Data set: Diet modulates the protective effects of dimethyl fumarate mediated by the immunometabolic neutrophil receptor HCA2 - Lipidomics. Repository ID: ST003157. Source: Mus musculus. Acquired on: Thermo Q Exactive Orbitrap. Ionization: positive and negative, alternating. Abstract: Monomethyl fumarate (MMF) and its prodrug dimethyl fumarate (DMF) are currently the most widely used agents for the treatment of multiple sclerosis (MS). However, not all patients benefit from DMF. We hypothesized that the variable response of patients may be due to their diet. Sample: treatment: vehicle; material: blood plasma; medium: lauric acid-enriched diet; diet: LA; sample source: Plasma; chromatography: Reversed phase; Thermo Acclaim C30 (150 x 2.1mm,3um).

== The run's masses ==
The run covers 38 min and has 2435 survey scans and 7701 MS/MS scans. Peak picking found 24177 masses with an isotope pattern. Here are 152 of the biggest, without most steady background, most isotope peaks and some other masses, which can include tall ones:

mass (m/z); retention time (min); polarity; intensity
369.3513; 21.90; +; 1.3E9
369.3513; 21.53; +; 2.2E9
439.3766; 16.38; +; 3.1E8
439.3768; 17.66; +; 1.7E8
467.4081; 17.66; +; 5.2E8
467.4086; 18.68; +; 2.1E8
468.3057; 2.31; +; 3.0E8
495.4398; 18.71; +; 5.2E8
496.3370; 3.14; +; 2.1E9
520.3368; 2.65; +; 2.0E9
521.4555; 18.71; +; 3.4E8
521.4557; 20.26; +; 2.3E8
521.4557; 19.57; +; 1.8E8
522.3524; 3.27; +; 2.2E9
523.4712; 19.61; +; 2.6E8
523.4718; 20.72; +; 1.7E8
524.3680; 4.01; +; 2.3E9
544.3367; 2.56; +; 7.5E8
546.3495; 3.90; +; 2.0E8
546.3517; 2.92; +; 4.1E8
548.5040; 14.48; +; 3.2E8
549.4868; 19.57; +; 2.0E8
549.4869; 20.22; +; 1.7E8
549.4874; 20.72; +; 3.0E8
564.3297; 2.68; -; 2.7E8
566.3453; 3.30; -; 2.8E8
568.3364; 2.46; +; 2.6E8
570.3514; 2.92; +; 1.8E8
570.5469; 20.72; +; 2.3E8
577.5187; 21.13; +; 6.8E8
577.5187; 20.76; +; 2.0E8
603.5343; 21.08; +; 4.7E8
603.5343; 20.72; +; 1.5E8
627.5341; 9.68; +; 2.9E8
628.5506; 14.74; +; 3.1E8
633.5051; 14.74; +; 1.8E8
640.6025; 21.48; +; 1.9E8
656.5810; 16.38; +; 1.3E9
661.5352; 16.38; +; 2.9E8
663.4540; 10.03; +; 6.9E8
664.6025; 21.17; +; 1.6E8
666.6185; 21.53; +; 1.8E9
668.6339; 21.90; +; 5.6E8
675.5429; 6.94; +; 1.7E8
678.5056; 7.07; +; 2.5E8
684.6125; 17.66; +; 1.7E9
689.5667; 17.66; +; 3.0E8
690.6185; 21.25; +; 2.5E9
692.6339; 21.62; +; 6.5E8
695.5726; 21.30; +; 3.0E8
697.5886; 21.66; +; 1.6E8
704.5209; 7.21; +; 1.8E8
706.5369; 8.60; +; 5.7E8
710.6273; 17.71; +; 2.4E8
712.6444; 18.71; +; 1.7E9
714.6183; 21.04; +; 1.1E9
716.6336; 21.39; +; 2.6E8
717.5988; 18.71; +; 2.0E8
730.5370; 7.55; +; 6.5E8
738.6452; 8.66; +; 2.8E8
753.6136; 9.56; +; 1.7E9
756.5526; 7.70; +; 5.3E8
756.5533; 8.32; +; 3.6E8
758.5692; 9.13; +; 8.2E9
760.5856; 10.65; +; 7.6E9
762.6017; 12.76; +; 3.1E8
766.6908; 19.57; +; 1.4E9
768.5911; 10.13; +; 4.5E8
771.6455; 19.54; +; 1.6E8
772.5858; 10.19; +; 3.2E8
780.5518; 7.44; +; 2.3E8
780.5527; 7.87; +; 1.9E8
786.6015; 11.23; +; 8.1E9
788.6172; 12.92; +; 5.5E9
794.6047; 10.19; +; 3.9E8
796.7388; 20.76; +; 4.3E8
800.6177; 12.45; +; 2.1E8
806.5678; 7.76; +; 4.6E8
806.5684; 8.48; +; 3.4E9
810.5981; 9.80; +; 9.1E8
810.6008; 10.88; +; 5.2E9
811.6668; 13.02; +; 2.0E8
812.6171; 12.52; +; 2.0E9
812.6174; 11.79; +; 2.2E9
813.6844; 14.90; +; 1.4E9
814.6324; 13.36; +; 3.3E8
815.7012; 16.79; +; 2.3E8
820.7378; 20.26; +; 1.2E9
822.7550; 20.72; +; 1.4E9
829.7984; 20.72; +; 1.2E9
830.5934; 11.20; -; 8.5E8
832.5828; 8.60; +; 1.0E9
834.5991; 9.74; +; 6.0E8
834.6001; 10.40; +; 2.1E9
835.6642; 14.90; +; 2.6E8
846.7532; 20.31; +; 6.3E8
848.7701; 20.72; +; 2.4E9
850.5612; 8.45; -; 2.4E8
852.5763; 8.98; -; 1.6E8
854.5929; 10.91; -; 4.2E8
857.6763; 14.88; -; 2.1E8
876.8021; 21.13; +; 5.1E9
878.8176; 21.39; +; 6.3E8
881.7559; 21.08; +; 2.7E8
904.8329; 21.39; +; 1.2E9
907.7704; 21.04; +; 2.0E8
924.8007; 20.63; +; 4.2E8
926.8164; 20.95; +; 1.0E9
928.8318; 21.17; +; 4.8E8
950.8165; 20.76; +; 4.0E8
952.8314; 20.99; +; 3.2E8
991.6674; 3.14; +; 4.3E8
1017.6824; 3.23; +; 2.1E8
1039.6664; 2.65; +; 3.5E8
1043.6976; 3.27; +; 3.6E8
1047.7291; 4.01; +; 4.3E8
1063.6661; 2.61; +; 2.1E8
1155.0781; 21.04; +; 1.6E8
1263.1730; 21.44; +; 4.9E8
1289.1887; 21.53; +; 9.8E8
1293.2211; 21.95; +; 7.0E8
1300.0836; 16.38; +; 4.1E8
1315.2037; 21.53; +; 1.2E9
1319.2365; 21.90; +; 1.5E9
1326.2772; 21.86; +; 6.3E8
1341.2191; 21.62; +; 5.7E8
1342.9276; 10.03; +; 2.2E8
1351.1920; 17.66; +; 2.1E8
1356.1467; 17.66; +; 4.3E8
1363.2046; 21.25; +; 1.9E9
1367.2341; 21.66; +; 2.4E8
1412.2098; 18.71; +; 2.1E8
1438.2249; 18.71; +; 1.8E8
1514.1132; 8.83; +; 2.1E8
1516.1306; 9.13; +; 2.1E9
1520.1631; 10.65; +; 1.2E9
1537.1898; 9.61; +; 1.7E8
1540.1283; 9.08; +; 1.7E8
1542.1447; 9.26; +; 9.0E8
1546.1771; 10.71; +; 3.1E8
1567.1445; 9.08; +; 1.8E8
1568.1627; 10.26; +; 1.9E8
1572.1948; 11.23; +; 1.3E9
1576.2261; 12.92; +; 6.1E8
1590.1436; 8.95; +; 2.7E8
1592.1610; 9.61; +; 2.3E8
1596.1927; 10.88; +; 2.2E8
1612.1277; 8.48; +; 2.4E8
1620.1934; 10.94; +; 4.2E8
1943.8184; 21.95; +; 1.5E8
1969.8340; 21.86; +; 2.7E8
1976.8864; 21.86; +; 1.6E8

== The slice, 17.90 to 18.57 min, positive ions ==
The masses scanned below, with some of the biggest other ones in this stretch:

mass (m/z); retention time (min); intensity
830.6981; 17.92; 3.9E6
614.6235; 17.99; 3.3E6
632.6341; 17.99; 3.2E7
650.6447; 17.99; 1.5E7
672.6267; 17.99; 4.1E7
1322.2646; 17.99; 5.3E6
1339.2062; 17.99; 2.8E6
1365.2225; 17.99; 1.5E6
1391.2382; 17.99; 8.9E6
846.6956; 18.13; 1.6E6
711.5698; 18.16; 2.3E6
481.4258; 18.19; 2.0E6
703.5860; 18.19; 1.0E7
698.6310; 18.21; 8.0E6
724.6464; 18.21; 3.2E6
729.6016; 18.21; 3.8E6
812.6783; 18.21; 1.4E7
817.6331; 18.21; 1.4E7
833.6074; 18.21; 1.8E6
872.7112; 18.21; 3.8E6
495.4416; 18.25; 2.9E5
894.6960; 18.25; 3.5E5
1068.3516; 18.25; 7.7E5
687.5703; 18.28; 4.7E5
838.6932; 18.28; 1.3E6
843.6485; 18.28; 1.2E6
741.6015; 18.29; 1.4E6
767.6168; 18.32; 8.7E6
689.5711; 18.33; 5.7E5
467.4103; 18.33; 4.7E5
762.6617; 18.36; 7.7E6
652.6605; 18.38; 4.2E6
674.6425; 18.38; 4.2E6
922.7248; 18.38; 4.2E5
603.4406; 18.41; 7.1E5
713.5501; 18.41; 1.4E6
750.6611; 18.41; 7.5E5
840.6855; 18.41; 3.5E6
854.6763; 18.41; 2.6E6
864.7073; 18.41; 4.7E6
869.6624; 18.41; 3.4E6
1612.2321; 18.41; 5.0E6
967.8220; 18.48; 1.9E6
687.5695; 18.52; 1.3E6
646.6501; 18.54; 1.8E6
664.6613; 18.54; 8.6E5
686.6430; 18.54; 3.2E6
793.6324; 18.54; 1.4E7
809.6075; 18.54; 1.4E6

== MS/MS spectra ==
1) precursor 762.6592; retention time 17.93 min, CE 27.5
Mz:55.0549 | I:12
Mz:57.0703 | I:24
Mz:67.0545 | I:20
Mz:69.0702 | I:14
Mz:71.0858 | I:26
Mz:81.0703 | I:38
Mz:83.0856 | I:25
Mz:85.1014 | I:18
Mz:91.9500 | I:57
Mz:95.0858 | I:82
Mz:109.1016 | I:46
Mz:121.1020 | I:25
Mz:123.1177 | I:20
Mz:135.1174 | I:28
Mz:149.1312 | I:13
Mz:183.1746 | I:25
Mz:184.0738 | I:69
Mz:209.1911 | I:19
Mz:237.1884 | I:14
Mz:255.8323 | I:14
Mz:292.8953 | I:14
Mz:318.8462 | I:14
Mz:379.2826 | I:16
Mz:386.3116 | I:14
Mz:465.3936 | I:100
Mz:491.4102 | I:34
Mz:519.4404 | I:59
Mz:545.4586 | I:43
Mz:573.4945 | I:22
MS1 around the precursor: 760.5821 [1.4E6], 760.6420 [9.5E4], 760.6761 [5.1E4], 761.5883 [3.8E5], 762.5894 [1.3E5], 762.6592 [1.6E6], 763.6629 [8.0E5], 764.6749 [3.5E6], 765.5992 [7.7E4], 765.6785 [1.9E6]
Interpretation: Level 3: TG 44:3 | C47H84O6 | [M+NH4]+.
Peaks: 573.4945 = C37H65O4+ | 545.4586 = C35H61O4+ | 519.4404 = C33H59O4+ | 491.4102 = C31H55O4+ | 465.3936 = C29H53O4+ | 379.2826 = C23H39O4+ | 209.1911 = C14H25O+ | 183.1746 = C12H23O+ | 135.1174 = C10H15+ | 123.1177 = C9H15+ | 121.1020 = C9H13+ | 109.1016 = C8H13+ | 95.0858 = C7H11+ | 85.1014 = C6H13+ | 83.0856 = C6H11+ | 81.0703 = C6H9+ | 71.0858 = C5H11+ | 69.0702 = C5H9+ | 67.0545 = C5H7+ | 57.0703 = C4H9+ | 55.0549 = C4H7+

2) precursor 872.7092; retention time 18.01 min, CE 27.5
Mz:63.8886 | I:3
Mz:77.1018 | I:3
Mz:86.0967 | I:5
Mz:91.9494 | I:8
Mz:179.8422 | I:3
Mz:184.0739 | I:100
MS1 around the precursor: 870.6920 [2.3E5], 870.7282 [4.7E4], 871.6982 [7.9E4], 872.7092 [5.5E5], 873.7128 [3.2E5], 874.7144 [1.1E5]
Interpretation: Level 3: PC 42:1 | C50H98NO8P | [M+H]+. Sum composition; the individual chains are not resolved.
Peaks: 184.0739 = C5H15NO4P+ | 86.0967 = C5H12N+

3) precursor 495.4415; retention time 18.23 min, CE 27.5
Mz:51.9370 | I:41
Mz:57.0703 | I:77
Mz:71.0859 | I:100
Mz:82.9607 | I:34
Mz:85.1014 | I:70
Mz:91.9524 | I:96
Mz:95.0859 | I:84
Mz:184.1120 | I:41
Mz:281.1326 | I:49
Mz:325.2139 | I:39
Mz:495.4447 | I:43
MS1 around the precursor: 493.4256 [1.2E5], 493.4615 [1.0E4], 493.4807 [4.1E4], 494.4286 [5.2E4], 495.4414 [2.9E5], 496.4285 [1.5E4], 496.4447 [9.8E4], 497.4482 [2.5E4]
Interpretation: Tentative composition C31H59O4+.
Peaks: 495.4447 = C31H59O4+ (precursor) | 95.0859 = C7H11+ | 85.1014 = C6H13+ | 71.0859 = C5H11+ | 57.0703 = C4H9+

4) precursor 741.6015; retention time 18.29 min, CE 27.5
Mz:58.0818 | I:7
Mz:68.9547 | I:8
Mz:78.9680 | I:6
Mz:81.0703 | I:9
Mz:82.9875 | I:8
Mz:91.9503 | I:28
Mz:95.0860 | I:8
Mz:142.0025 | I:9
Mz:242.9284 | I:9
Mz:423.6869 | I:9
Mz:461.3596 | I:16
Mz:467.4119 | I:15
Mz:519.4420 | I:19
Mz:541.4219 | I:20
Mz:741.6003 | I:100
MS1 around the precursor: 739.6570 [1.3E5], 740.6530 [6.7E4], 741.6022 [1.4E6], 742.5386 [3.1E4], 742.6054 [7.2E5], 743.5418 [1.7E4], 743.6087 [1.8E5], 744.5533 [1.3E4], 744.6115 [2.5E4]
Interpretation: Composition C45H82NaO6+; not identified further. Estimated probability 0.95. Likely class: Glycerolipids. A better scan would help confirm this.
Peaks: 741.6003 = C45H82NaO6+ (precursor) | 541.4219 = C33H58NaO4+ | 461.3596 = C27H50NaO4+ | 95.0860 = C7H11+ | 81.0703 = C6H9+

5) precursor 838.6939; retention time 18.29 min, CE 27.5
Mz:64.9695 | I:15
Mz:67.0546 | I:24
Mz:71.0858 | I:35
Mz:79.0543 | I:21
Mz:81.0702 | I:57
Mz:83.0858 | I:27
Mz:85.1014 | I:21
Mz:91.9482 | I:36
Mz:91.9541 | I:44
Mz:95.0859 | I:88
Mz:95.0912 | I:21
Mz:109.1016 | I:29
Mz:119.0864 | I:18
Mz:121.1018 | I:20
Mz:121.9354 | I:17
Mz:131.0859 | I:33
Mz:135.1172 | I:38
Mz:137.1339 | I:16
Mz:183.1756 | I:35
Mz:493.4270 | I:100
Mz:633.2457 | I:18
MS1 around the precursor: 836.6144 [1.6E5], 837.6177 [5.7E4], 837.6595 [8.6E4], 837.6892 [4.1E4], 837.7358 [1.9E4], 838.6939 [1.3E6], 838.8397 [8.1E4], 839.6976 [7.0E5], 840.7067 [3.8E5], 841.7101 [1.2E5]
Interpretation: Tentative composition C53H92NO6+. Estimated probability 0.73.
Peaks: 493.4270 = C31H57O4+ | 183.1756 = C12H23O+ | 137.1339 = C10H17+ | 135.1172 = C10H15+ | 131.0859 = C10H11+ | 121.1018 = C9H13+ | 119.0864 = C9H11+ | 109.1016 = C8H13+ | 95.0859 = C7H11+ | 85.1014 = C6H13+ | 83.0858 = C6H11+ | 81.0702 = C6H9+ | 79.0543 = C6H7+ | 71.0858 = C5H11+ | 67.0546 = C5H7+

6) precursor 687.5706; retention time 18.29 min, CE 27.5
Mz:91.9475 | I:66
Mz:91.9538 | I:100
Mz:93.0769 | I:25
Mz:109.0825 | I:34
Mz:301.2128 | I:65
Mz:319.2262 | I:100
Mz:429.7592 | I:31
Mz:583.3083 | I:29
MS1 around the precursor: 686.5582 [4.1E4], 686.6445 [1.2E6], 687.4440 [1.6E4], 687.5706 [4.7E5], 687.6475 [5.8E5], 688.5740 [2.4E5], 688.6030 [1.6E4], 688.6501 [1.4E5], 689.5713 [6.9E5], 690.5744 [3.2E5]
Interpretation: Tentatively the lipid CE 20:4;O2 (C47H76O4, [M+H-H2O]+). The spectrum may be mixed.

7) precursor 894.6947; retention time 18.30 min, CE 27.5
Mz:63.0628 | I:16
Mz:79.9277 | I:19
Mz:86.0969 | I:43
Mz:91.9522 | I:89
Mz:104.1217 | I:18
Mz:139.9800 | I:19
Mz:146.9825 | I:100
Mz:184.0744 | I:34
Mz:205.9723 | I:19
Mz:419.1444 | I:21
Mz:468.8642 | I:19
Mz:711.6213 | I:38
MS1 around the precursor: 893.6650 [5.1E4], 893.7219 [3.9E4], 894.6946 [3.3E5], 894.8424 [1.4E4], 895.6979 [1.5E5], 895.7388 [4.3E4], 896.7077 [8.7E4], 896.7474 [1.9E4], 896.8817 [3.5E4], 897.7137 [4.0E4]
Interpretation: This mass peaks at the same time as that of scan 2, and together they fit one molecule, C50H98NO8P, as [M+H]+ there and [M+Na]+ here. From this scan alone: Tentative composition C52H97NO8P+. Some main peaks are unassigned, so the spectrum may be mixed.

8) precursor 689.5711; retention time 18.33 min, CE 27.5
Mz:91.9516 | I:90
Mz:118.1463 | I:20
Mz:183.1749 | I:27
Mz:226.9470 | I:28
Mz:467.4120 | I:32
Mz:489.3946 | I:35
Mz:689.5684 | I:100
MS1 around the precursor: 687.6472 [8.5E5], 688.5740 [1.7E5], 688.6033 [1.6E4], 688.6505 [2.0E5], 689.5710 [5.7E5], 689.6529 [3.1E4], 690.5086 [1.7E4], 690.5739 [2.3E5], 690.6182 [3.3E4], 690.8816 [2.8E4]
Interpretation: Composition C41H78NaO6+; not identified further. Another ion of the same compound would help confirm this.

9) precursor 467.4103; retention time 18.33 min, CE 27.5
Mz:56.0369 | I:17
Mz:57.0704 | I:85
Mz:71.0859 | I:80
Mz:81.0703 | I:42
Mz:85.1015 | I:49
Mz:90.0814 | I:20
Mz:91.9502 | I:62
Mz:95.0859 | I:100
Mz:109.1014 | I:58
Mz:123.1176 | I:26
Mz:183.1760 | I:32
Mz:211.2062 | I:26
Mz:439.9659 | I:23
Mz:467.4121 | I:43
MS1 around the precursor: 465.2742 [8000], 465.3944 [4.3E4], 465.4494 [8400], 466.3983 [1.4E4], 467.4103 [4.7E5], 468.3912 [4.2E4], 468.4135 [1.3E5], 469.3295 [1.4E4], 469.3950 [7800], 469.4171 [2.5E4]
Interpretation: Tentative composition C29H55O4+. Estimated probability 0.79. Likely class: Glycerolipids.
Peaks: 467.4121 = C29H55O4+ (precursor) | 211.2062 = C14H27O+ | 183.1760 = C12H23O+ | 123.1176 = C9H15+ | 109.1014 = C8H13+ | 95.0859 = C7H11+ | 85.1015 = C6H13+ | 81.0703 = C6H9+ | 71.0859 = C5H11+ | 57.0704 = C4H9+

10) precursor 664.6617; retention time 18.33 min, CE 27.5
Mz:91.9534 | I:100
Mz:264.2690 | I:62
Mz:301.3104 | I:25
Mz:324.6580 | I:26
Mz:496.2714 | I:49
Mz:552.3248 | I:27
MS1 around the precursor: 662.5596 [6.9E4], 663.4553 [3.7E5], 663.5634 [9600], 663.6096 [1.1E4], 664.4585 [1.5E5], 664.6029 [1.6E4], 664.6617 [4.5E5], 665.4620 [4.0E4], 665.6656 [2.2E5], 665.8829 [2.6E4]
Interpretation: Tentative composition C43H86NO3+. Some main peaks are unassigned, so the spectrum may be mixed.

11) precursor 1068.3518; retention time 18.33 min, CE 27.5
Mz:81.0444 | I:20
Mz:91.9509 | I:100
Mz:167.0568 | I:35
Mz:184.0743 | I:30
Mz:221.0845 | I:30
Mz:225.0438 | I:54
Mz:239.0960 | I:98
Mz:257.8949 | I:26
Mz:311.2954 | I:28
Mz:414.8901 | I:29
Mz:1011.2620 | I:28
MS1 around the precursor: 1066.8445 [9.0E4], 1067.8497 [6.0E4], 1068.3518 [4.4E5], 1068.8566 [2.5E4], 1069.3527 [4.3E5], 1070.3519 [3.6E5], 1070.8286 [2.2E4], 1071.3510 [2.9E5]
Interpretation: Reads as siloxane background ion. A better scan would help confirm this. Estimated probability 0.93.

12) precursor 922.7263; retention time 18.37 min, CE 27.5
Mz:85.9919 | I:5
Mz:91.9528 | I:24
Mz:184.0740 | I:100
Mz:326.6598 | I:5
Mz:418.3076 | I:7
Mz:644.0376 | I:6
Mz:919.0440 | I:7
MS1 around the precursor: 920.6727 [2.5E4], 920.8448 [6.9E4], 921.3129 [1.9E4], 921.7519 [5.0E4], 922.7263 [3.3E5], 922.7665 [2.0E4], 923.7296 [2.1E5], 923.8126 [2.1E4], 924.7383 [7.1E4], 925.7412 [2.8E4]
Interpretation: PC 46:4, C54H100NO8P, [M+H]+; phosphatidylcholine by its class-specific fragments.
Peaks: 418.3076 = C22H45NO4P+ | 184.0740 = C5H15NO4P+

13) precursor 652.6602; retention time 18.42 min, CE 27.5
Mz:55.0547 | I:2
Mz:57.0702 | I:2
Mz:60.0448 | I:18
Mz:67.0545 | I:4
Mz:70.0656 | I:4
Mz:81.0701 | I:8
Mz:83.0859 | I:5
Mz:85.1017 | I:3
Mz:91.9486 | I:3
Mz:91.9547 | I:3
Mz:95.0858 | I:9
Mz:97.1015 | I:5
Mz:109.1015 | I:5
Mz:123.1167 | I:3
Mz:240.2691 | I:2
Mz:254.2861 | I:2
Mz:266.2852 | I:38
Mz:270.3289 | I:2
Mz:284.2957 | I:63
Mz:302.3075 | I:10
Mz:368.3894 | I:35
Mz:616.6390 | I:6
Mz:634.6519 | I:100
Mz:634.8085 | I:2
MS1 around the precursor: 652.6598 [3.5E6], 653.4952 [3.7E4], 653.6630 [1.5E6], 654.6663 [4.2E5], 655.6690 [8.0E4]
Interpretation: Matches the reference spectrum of Cer 42:0;O2: C42H85NO3, ion [M+H]+. (ceramide).
Peaks: 634.6519 = C42H84NO2+ | 616.6390 = C42H82NO+ | 368.3894 = C24H50NO+ | 302.3075 = C18H40NO2+ | 284.2957 = C18H38NO+ | 266.2852 = C18H36N+ | 254.2861 = C17H36N+ | 240.2691 = C16H34N+ | 123.1167 = C9H15+ | 109.1015 = C8H13+ | 97.1015 = C7H13+ | 95.0858 = C7H11+

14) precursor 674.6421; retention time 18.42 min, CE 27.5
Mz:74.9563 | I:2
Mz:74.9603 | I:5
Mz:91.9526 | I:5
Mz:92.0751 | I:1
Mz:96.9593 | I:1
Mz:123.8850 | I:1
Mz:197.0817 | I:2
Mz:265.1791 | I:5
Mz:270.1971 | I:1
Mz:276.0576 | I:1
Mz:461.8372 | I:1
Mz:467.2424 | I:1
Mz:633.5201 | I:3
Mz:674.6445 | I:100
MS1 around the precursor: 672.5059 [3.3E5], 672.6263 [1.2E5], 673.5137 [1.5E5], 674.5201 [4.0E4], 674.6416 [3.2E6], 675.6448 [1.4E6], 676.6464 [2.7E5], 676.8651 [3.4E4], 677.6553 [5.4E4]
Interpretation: Comes out with scan 13, and together they fit one molecule, C42H85NO3, as [M+H]+ there and [M+Na]+ here. That would make the ion C42H85NNaO3+.

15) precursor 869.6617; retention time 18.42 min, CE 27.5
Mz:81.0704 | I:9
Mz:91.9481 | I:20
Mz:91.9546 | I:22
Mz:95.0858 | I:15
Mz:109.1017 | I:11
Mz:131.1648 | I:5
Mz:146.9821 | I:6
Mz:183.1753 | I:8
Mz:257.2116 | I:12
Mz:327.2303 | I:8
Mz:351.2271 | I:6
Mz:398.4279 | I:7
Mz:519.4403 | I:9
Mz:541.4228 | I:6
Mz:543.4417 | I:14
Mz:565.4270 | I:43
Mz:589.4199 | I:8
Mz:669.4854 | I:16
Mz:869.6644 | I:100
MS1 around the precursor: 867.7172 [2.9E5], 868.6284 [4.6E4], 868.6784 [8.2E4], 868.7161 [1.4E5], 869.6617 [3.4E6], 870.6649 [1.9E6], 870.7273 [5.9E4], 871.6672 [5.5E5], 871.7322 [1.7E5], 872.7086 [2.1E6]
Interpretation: Tentative composition C55H90NaO6+.
Peaks: 869.6644 = C55H90NaO6+ (precursor) | 669.4854 = C43H66NaO4+ | 589.4199 = C37H58NaO4+ | 257.2116 = C15H29O3+ | 183.1753 = C12H23O+ | 109.1017 = C8H13+ | 95.0858 = C7H11+ | 81.0704 = C6H9+

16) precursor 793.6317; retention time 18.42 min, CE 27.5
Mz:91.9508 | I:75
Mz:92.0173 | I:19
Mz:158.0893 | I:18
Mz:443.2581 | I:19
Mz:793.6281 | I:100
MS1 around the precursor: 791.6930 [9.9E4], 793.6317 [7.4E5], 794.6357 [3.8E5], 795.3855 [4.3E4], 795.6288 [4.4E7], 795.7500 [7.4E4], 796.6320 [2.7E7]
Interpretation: Composition C49H86NaO6+; not identified further. Another ion of the same compound would help confirm this. Some main peaks are unassigned, so the spectrum may be mixed.

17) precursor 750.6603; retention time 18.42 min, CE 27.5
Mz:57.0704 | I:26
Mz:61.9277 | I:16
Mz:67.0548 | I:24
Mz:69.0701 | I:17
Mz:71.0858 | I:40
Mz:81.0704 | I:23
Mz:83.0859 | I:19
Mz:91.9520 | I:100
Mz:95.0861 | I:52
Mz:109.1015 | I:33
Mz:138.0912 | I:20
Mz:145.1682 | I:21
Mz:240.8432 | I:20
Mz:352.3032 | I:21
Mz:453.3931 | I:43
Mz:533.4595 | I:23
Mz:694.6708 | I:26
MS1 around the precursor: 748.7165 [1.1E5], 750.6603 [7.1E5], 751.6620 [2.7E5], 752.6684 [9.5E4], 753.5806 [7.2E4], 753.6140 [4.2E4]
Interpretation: Tentative composition C46H88NO6+. Estimated probability 0.71.
Peaks: 694.6708 = C44H88NO4+ | 533.4595 = C34H61O4+ | 453.3931 = C28H53O4+ | 352.3032 = C25H38N+ | 109.1015 = C8H13+ | 95.0861 = C7H11+ | 83.0859 = C6H11+ | 81.0704 = C6H9+ | 71.0858 = C5H11+ | 69.0701 = C5H9+ | 67.0548 = C5H7+ | 57.0704 = C4H9+

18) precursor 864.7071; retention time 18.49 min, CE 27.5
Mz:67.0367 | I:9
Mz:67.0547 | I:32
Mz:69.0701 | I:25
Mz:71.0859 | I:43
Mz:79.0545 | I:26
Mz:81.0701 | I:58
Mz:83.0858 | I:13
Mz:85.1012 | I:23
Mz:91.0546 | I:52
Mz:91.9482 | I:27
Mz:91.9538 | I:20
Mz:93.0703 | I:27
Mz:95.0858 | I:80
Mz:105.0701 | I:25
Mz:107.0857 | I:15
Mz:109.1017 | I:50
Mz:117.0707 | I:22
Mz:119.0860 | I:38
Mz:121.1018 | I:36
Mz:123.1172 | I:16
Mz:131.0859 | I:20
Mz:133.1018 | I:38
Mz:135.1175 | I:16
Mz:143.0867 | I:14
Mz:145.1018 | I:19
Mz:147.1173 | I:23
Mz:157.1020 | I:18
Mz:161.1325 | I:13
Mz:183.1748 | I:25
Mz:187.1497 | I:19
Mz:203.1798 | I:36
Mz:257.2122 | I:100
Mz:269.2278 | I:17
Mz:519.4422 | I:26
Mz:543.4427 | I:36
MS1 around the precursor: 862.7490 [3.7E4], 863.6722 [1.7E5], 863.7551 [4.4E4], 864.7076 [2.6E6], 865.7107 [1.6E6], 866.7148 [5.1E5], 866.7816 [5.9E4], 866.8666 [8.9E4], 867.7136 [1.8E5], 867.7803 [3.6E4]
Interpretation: Ion C55H94NO6+, likely [M+NH4]+ of C55H90O6; structure open. Estimated probability 1.00. Likely class: Glycerolipids.
Peaks: 543.4427 = C35H59O4+ | 519.4422 = C33H59O4+ | 269.2278 = C20H29+ | 257.2122 = C15H29O3+ | 203.1798 = C15H23+ | 187.1497 = C14H19+ | 183.1748 = C12H23O+ | 161.1325 = C12H17+ | 157.1020 = C12H13+ | 147.1173 = C11H15+ | 145.1018 = C11H13+ | 143.0867 = C11H11+ | 135.1175 = C10H15+ | 133.1018 = C10H13+ | 131.0859 = C10H11+ | 123.1172 = C9H15+ | 121.1018 = C9H13+ | 119.0860 = C9H11+ | 117.0707 = C9H9+ | 109.1017 = C8H13+ | 107.0857 = C8H11+ | 105.0701 = C8H9+ | 95.0858 = C7H11+ | 93.0703 = C7H9+ | 91.0546 = C7H7+ | 85.1012 = C6H13+ | 83.0858 = C6H11+ | 81.0701 = C6H9+ | 79.0545 = C6H7+ | 71.0859 = C5H11+ | 69.0701 = C5H9+ | 67.0547 = C5H7+

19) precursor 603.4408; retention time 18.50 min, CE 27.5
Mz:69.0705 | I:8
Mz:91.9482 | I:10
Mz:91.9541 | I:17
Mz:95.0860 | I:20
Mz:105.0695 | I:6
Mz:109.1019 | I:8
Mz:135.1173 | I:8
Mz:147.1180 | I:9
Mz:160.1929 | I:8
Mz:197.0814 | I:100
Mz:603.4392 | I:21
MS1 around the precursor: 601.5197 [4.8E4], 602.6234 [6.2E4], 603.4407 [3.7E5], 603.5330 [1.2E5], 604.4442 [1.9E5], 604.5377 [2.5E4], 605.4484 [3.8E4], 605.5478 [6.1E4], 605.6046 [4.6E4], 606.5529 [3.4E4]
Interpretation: By mass alone: 147.1180 C11H15+, 135.1173 C10H15+, 109.1019 C8H13+, 95.0860 C7H11+, 69.0705 C5H9+. Formula candidates: C40H59O4+, score 0.25; C33H63O9+, score 0.09.

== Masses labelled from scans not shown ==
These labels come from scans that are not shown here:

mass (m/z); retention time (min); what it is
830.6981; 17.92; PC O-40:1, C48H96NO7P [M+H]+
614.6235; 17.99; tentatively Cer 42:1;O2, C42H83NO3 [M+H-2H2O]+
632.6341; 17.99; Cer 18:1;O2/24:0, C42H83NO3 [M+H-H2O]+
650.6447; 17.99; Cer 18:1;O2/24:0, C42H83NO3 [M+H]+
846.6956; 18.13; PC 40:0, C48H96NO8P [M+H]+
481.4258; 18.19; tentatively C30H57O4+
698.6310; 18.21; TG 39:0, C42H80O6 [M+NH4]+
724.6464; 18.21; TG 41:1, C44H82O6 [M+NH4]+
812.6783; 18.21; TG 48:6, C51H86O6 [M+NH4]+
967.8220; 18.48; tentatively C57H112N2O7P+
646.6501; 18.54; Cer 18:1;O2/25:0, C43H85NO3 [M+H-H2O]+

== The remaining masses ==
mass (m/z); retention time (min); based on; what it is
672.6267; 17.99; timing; probably [M+Na]+ of the molecule that gives 650.6447 (Cer 18:1;O2/24:0)
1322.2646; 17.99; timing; probably [2M+Na]+ of the molecule that gives 650.6447 (Cer 18:1;O2/24:0)
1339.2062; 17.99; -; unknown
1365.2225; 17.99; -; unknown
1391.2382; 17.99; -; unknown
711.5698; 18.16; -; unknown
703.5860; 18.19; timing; probably [M+Na]+ of the molecule that gives 698.6310 (TG 39:0)
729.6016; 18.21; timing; probably [M+Na]+ of the molecule that gives 724.6464 (TG 41:1)
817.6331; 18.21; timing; probably [M+Na]+ of the molecule that gives 812.6783 (TG 48:6)
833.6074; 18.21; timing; probably [M+K]+ of the molecule that gives 812.6783 (TG 48:6)
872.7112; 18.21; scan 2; PC 42:1, C50H98NO8P [M+H]+
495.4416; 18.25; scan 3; tentatively C31H59O4+
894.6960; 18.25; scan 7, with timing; tentatively C52H97NO8P+ (the spectrum may be mixed), though it may just be [M+Na]+ of the molecule that gives 872.7112 (PC 42:1)
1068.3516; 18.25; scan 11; probably a siloxane background ion
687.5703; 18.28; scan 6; tentatively CE 20:4;O2, C47H76O4 [M+H-H2O]+ (the spectrum may be mixed)
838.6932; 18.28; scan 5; tentatively C53H92NO6+
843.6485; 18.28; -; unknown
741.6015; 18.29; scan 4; probably C45H82NaO6+
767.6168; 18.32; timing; probably [M+Na]+ of the molecule that gives 762.6617 (TG 44:3)
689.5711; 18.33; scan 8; probably C41H78NaO6+
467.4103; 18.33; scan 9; tentatively C29H55O4+
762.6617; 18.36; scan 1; TG 44:3, C47H84O6 [M+NH4]+
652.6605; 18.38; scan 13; putatively Cer 42:0;O2, C42H85NO3 [M+H]+
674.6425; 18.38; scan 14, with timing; probably [M+Na]+ of the molecule that gives 652.6605 (putatively Cer 42:0;O2)
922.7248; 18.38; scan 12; PC 46:4, C54H100NO8P [M+H]+
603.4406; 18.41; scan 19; unknown
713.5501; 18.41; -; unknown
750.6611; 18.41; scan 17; tentatively C46H88NO6+
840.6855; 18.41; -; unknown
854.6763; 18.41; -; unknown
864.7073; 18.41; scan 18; probably C55H90O6 [M+NH4]+
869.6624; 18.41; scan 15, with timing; probably [M+Na]+ of the molecule that gives 864.7073 (C55H90O6)
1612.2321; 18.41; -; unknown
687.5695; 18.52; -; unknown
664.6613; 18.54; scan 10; tentatively C43H86NO3+ (the spectrum may be mixed)
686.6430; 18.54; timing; probably [M+Na]+ of the molecule that gives 646.6501 (Cer 18:1;O2/25:0)
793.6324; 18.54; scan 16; probably C49H86NaO6+ (the spectrum may be mixed)
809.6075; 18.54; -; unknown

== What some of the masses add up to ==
- At 17.99 min, 3 masses probably come from one molecule, Cer 18:1;O2/24:0 (C42H83NO3): 650.6447 [M+H]+, 672.6267 [M+Na]+ and 1322.2646 [2M+Na]+.
- At 18.21 min, 3 masses probably come from one molecule, TG 48:6 (C51H86O6): 812.6783 [M+NH4]+, 817.6331 [M+Na]+ and 833.6074 [M+K]+.
- At 18.21 min, 2 masses probably come from one molecule, TG 39:0 (C42H80O6): 698.6310 [M+NH4]+ and 703.5860 [M+Na]+.
- At 18.21 min, 2 masses probably come from one molecule, TG 41:1 (C44H82O6): 724.6464 [M+NH4]+ and 729.6016 [M+Na]+.
- At 18.36 min, 2 masses probably come from one molecule, TG 44:3 (C47H84O6): 762.6617 [M+NH4]+ and 767.6168 [M+Na]+.
- At 18.38 min, 2 masses probably come from one molecule, putatively Cer 42:0;O2 (C42H85NO3): 652.6605 [M+H]+ and 674.6425 [M+Na]+.
- At 18.41 min, 2 masses probably come from one molecule, C55H90O6: 864.7073 [M+NH4]+ and 869.6624 [M+Na]+.
- At 18.54 min, 2 masses probably come from one molecule, Cer 18:1;O2/25:0 (C43H85NO3): 646.6501 [M+H-H2O]+ and 686.6430 [M+Na]+.